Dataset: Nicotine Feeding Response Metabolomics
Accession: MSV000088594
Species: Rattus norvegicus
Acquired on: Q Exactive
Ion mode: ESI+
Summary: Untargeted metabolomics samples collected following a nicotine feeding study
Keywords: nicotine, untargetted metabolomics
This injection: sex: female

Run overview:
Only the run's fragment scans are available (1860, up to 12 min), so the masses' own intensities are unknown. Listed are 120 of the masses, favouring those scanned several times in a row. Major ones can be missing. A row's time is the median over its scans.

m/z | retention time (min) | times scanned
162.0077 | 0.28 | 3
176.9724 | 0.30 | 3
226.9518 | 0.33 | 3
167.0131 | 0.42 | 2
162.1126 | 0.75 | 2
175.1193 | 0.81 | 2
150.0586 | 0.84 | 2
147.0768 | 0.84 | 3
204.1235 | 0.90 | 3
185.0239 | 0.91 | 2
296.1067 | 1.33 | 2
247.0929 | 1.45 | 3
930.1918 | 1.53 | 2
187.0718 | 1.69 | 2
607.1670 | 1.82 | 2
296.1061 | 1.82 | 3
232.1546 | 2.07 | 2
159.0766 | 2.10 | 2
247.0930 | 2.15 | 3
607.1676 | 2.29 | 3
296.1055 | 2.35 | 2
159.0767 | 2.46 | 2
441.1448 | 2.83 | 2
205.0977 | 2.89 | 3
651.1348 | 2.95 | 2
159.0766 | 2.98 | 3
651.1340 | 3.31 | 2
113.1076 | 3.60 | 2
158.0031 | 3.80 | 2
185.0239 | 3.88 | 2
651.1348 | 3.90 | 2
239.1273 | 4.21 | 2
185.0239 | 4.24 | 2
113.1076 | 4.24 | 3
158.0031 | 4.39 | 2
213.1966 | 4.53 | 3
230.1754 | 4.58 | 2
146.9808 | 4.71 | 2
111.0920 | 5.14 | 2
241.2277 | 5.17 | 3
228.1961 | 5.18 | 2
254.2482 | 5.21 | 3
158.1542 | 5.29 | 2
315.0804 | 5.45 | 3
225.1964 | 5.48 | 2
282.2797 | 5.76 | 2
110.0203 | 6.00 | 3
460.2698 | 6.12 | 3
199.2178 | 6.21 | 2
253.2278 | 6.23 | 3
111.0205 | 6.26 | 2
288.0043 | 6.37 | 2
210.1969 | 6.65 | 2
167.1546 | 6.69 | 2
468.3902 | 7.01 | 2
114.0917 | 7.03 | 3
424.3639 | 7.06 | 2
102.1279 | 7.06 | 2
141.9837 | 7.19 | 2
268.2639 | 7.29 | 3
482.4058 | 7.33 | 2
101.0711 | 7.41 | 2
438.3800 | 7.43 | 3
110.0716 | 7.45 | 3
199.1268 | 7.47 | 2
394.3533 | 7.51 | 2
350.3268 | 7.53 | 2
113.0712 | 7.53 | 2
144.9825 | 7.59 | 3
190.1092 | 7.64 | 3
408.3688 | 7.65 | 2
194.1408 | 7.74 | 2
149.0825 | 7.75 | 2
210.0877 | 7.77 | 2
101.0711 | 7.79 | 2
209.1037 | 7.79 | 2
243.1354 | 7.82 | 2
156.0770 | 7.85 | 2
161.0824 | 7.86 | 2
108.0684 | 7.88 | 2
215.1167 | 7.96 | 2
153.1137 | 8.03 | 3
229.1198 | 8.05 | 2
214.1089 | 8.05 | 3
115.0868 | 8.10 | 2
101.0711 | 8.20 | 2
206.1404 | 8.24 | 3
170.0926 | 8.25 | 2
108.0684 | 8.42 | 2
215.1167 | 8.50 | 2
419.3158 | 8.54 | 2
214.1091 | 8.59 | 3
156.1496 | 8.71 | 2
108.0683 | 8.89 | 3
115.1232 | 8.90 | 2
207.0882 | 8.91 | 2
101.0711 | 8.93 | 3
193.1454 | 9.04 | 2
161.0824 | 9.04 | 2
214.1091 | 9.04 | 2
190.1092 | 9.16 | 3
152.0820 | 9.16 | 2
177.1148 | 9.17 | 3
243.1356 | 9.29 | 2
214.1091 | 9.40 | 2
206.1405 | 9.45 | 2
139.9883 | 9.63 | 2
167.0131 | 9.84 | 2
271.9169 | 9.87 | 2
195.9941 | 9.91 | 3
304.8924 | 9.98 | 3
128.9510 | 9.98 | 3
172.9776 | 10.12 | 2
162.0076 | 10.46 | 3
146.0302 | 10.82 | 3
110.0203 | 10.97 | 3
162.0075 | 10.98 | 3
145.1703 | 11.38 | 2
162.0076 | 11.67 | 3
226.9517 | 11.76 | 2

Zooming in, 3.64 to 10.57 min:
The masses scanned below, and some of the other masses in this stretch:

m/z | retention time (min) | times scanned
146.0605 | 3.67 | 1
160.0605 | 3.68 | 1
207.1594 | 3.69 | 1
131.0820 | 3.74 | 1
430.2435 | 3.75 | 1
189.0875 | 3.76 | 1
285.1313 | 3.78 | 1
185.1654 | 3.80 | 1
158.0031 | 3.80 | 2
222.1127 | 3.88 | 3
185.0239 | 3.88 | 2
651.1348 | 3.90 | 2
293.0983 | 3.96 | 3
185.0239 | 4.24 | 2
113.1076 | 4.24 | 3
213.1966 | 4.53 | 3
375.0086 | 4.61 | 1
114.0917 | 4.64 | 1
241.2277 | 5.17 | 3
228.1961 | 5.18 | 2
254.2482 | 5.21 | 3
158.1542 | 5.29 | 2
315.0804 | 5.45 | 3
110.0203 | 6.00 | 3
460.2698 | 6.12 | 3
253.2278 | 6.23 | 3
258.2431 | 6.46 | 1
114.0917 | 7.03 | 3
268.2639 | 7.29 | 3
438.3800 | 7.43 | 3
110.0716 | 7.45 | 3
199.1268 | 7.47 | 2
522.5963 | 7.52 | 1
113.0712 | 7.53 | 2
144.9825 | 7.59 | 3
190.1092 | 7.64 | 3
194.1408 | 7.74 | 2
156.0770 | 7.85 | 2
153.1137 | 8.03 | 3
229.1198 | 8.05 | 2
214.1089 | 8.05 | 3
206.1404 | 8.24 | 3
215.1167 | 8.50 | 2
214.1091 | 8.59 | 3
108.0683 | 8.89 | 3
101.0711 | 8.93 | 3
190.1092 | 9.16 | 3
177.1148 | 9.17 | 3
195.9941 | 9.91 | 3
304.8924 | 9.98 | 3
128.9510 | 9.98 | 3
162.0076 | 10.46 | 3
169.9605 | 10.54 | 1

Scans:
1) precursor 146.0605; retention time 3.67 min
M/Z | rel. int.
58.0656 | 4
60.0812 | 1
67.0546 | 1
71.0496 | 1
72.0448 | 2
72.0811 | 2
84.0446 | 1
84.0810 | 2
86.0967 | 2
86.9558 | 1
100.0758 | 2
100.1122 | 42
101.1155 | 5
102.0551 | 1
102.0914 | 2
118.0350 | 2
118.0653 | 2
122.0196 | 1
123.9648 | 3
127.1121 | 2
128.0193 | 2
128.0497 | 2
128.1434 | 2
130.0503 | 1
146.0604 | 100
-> Best ion formula, uncertain: C9H8NO+. The call may need more than this one scan.

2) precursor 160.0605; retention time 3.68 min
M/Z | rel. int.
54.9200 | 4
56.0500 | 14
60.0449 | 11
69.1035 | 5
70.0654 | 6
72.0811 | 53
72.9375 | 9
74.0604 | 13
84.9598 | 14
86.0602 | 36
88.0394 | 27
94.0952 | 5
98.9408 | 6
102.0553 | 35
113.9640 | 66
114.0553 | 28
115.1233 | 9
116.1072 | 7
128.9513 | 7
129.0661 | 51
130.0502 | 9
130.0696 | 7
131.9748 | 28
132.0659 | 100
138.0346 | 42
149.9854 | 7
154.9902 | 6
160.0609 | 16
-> Best ion formula, uncertain: C6H10NO4+. (p = 0.90). Likely class: Carboxylic acids and derivatives.
Candidates for C6H11NO5 [M+H-H2O]+, with the chance of each: N-(2-hydroxyethyl)iminodiacetic acid, O=C(O)CN(CCO)CC(=O)O, p=0.20 | none of these, p=0.80
Peak assignments: 56.0500 C3H6N+ | 60.0449 C2H6NO+ | 70.0654 C4H8N+ (loss of C2H2O4) | 72.0811 C4H10N+ (loss of C2O4) | 74.0604 C3H8NO+ (loss of C3H2O3) | 86.0602 C4H8NO+ (loss of C2H2O3) | 88.0394 C3H6NO2+ (loss of C3H4O2) | 102.0553 C4H8NO2+ (loss of C2H2O2) | 114.0553 C5H8NO2+ (loss of CH2O2) | 130.0502 C5H8NO3+ (loss of CH2O) | 132.0659 C5H10NO3+ (loss of CO) | 160.0609 precursor

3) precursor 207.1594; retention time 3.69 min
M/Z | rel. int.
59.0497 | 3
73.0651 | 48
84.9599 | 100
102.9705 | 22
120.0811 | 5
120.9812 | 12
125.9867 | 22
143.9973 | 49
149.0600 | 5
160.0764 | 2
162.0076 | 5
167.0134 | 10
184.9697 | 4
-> Likely formula C10H22O4 ([M+H]+, ion C10H23O4+). Some main peaks are unassigned, so the spectrum may be mixed.

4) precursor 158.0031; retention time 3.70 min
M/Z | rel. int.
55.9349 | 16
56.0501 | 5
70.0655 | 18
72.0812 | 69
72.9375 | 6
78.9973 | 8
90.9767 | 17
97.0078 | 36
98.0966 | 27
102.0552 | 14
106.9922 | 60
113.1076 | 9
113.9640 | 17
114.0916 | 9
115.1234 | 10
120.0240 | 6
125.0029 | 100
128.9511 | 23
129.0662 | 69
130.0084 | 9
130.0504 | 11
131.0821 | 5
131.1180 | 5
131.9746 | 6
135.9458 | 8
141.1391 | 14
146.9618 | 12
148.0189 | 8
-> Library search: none. No confident formula.

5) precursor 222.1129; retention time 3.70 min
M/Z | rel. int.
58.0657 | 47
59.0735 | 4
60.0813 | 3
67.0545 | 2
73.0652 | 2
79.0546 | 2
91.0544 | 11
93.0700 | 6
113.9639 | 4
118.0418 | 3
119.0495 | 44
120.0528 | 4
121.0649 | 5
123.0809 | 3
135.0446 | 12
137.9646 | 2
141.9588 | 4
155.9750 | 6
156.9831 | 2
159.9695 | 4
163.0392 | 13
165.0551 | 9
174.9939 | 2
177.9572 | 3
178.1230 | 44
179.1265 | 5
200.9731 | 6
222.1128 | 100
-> Ion formula C12H16NO3+; adduct and structure open. (p = 1.00).
Peak assignments: 58.0657 C3H8N+ | 60.0813 C3H10N+ | 91.0544 C7H7+ | 93.0700 C7H9+ | 119.0495 C8H7O+ | 121.0649 C8H9O+ | 123.0809 C8H11O+ (loss of C4H5NO2) | 135.0446 C8H7O2+ (loss of C4H9NO) | 163.0392 C9H7O3+ (loss of C3H9N) | 165.0551 C9H9O3+ (loss of C3H7N) | 178.1230 C11H16NO+ (loss of CO2) | 222.1128 precursor

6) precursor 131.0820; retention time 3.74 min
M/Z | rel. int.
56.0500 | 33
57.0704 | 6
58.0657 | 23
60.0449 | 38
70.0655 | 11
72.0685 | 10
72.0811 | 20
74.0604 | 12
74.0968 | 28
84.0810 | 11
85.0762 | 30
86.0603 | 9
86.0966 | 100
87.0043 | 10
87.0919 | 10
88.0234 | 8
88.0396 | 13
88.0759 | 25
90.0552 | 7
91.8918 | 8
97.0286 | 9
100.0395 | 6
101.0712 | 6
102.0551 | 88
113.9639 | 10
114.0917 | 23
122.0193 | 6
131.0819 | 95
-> Likely formula C5H10N2O2 ([M+H]+, ion C5H11N2O2+). (p = 0.87).
Candidates for C5H10N2O2 [M+H]+, with the chance of each: 2-imidazolidin-1-ylacetic acid, O=C(O)CN1CCNC1, p=0.26 | none of these, p=0.74
Peak assignments: 56.0500 C3H6N+ (loss of C2H5NO2) | 57.0704 C4H9+ (loss of CH2N2O2) | 58.0657 C3H8N+ (loss of C2H3NO2) | 60.0449 C2H6NO+ (loss of C3H5NO) | 70.0655 C4H8N+ (loss of CH3NO2) | 72.0811 C4H10N+ (loss of CHNO2) | 74.0604 C3H8NO+ (loss of C2H3NO) | 85.0762 C4H9N2+ (loss of CH2O2) | 86.0603 C4H8NO+ (loss of CH3NO) | 87.0919 C4H11N2+ (loss of CO2) | 88.0396 C3H6NO2+ (loss of C2H5N) | 88.0759 C4H10NO+ (loss of HNCO) | 90.0552 C3H8NO2+ (loss of C2H3N) | 100.0395 C4H6NO2+ (loss of CH5N) | 101.0712 C4H9N2O+ (loss of CH2O) | 102.0551 C4H8NO2+ (loss of CH3N) | 131.0819 precursor

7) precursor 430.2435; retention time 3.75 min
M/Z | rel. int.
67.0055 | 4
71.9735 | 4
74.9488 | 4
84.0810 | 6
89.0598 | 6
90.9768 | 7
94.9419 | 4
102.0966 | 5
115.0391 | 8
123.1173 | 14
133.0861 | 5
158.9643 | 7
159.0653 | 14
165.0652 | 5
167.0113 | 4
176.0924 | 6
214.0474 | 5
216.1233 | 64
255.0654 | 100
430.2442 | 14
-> Ion formula C21H36NO8+; adduct and structure open. A better scan would help confirm this.

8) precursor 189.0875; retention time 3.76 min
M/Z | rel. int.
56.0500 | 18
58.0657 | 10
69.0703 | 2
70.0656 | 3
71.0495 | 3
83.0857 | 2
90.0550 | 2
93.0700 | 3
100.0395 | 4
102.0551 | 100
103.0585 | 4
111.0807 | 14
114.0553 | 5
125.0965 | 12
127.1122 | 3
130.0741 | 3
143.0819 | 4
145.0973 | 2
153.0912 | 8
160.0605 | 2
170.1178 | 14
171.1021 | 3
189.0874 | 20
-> Likely formula C7H12N2O4 ([M+H]+, ion C7H13N2O4+). (p = 0.74). Likely class: Carboxylic acids and derivatives.
Peak assignments: 56.0500 C3H6N+ | 58.0657 C3H8N+ | 102.0551 C4H8NO2+ (loss of C3H5NO2) | 114.0553 C5H8NO2+ (loss of C2H5NO2) | 143.0819 C6H11N2O2+ (loss of CH2O2) | 189.0874 precursor

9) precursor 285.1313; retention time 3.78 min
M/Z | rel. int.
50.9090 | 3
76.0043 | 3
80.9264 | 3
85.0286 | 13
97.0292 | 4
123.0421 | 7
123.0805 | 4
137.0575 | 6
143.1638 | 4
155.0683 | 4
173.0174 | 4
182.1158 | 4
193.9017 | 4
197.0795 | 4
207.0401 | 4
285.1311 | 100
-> Best ion formula, uncertain: C12H22NaO6+. (p = 0.78).
Candidates for C12H22O6 [M+Na]+, with the chance of each: oscr#12, CC1OC(OCCCCCC(=O)O)C(O)CC1O, p=0.10 | none of these, p=0.90
Peak assignments: 85.0286 C4H5O2+ | 97.0292 C5H5O2+ | 123.0421 C5H8NaO2+ | 123.0805 C8H11O+ | 137.0575 C6H10NaO2+ | 155.0683 C6H12NaO3+ | 197.0795 C8H14NaO4+ (loss of C4H8O2) | 285.1311 precursor

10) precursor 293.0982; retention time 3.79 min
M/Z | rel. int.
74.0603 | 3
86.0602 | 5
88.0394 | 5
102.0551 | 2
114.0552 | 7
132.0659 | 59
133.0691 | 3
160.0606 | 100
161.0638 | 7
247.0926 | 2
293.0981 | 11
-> [M+H]+ of EDTA (C10H16N2O8); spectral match. O=C(O)CN(CCN(CC(=O)O)CC(=O)O)CC(=O)O No standard was run, so an isomer is possible. (Carboxylic acids and derivatives).
Peak assignments: 74.0603 C3H8NO+ | 86.0602 C4H8NO+ | 88.0394 C3H6NO2+ | 102.0551 C4H8NO2+ | 114.0552 C5H8NO2+ | 132.0659 C5H10NO3+ | 160.0606 C6H10NO4+ | 247.0926 C9H15N2O6+ (loss of CH2O2) | 293.0981 precursor

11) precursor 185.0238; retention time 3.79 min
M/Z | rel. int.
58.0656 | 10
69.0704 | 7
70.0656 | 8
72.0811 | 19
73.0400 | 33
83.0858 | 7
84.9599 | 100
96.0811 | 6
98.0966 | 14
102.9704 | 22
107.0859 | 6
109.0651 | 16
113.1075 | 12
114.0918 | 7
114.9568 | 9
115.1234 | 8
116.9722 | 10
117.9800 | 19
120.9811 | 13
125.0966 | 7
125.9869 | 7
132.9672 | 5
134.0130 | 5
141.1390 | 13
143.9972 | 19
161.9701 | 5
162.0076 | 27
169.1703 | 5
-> Likely inorganic or metal-containing ion. (p = 0.80)

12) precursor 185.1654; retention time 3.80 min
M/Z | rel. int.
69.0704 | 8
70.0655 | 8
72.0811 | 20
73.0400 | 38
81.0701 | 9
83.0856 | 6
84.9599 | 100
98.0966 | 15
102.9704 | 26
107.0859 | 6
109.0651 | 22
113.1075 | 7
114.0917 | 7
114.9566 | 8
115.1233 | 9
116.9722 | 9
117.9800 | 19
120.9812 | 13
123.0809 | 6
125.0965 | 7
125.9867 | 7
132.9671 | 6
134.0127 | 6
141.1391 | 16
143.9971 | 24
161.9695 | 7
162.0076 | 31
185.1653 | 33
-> Best ion formula, uncertain: C10H21N2O+. The call may need more than this one scan. Some main peaks are unassigned, so the spectrum may be mixed.

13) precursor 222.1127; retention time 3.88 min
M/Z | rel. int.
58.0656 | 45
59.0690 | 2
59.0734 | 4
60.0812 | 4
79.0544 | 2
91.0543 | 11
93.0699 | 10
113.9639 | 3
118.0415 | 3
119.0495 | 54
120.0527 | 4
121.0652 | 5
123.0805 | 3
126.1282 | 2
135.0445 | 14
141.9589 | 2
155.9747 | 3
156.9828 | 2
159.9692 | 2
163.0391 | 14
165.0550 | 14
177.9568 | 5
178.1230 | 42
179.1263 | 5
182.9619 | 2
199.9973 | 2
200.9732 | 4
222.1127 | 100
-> Ion formula C12H16NO3+; adduct and structure open. (p = 1.00).
Peak assignments: 58.0656 C3H8N+ | 60.0812 C3H10N+ | 79.0544 C6H7+ | 91.0543 C7H7+ | 93.0699 C7H9+ | 119.0495 C8H7O+ | 121.0652 C8H9O+ | 123.0805 C8H11O+ (loss of C4H5NO2) | 135.0445 C8H7O2+ (loss of C4H9NO) | 163.0391 C9H7O3+ (loss of C3H9N) | 165.0550 C9H9O3+ (loss of C3H7N) | 178.1230 C11H16NO+ (loss of CO2) | 222.1127 precursor

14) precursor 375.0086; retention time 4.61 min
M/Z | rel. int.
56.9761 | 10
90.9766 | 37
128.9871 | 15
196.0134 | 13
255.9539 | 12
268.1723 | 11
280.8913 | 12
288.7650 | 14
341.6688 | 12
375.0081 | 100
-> Likely inorganic or metal-containing ion. (p = 0.65)

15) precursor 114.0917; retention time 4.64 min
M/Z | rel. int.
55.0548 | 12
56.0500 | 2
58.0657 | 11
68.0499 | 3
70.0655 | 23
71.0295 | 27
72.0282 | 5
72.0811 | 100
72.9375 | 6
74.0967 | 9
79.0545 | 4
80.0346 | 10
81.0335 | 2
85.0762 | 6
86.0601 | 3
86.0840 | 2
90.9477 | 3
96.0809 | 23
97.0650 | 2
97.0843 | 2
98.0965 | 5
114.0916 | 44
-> Likely formula C6H11NO ([M+H]+, ion C6H12NO+). (p = 0.87).
Candidates for C6H11NO [M+H]+, with the chance of each: 3-iminohexan-2-one, CCCC(=N)C(C)=O, p=0.08 | 2-Acetylpyrrolidine, CC(=O)C1CCCN1, p=0.05 | 5-iminohexan-2-one, CC(=N)CCC(C)=O, p=0.03 | none of these, p=0.84
Peak assignments: 55.0548 C4H7+ (loss of C2H5NO) | 58.0657 C3H8N+ (loss of C3H4O) | 70.0655 C4H8N+ (loss of C2H4O) | 72.0811 C4H10N+ (loss of C2H2O) | 79.0545 C6H7+ (loss of H2O + NH3) | 96.0809 C6H10N+ (loss of H2O) | 114.0916 precursor

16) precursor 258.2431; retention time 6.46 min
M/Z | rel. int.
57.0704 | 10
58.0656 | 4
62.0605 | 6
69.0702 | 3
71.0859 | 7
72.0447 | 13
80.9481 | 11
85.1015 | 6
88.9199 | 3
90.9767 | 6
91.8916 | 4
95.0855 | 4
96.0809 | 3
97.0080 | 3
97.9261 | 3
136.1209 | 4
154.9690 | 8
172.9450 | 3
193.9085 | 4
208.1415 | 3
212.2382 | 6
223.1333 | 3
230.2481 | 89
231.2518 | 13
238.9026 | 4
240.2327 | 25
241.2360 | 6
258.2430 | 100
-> Likely formula C15H31NO2 ([M+H]+, ion C15H32NO2+). (p = 0.90).
Candidates for C15H31NO2 [M+H]+, with the chance of each: CCCCCCCCCCCCN(C=O)CCO (in silico), p=0.20 | none of these, p=0.80
Peak assignments: 57.0704 C4H9+ | 58.0656 C3H8N+ | 62.0605 C2H8NO+ | 71.0859 C5H11+ | 72.0447 C3H6NO+ | 85.1015 C6H13+ | 95.0855 C7H11+ | 212.2382 C14H30N+ (loss of CH2O2) | 230.2481 C14H32NO+ (loss of CO) | 240.2327 C15H30NO+ (loss of H2O) | 258.2430 precursor

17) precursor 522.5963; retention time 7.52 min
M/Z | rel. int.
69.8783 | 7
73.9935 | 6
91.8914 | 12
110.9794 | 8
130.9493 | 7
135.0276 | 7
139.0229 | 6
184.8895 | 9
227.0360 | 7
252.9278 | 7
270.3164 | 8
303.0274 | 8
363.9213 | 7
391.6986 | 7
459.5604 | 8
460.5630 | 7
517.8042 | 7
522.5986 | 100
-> Likely inorganic or metal-containing ion. (p = 0.65)

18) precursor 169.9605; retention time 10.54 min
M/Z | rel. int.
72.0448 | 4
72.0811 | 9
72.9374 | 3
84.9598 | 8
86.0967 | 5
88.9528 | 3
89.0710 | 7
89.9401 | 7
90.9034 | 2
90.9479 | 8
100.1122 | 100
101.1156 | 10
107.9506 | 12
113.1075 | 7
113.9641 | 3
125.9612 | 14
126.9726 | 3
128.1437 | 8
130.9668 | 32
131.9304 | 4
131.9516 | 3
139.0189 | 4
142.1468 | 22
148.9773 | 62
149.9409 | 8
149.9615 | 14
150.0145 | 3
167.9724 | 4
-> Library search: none. No confident formula.

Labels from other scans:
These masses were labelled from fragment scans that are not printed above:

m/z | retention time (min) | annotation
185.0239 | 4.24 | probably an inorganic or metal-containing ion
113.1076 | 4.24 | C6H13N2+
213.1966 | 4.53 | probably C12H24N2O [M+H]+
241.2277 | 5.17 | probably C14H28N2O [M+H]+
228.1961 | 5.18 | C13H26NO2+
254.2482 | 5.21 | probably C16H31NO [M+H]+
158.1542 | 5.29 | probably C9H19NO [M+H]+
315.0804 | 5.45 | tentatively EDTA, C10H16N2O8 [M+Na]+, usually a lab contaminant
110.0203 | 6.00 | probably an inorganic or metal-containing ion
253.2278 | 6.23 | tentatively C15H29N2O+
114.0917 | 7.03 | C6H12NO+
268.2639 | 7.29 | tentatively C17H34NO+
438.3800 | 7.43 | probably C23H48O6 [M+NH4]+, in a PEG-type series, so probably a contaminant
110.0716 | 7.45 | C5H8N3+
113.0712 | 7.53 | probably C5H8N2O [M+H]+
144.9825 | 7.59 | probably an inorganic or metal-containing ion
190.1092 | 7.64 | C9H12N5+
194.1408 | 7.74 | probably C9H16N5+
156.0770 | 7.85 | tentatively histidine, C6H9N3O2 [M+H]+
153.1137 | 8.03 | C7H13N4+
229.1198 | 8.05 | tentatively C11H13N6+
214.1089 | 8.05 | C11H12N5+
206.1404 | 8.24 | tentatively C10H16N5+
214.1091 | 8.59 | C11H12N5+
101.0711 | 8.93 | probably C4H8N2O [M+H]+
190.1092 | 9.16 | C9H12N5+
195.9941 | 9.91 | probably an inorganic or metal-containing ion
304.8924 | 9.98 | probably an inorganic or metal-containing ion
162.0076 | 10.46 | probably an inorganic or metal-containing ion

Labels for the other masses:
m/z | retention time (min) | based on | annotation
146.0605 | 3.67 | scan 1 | tentatively C9H8NO+
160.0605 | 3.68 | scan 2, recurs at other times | tentatively C6H10NO4+ (perhaps background, or a peak's tail)
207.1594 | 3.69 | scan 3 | probably C10H22O4 [M+H]+ (the spectrum may be mixed)
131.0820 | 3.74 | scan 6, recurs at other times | probably C5H10N2O2 [M+H]+ (perhaps background, or a peak's tail)
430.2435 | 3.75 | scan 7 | probably C21H36NO8+
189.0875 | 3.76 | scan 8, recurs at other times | probably C7H12N2O4 [M+H]+ (perhaps background, or a peak's tail)
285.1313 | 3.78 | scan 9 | tentatively C12H22NaO6+
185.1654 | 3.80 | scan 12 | tentatively C10H21N2O+ (the spectrum may be mixed)
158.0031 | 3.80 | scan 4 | not assigned
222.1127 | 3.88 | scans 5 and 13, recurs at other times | C12H16NO3+ (perhaps background, or a peak's tail)
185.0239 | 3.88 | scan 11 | probably an inorganic or metal-containing ion
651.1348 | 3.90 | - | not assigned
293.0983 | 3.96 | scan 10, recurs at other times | putatively EDTA, C10H16N2O8 [M+H]+, usually a lab contaminant (perhaps background, or a peak's tail)
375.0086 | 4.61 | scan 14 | probably an inorganic or metal-containing ion
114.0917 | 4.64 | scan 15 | probably C6H11NO [M+H]+
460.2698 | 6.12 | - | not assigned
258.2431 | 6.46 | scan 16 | probably C15H31NO2 [M+H]+
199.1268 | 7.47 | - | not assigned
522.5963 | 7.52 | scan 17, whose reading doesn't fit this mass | not assigned
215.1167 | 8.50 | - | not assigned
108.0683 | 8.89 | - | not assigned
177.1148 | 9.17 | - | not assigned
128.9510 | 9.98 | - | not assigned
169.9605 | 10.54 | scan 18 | not assigned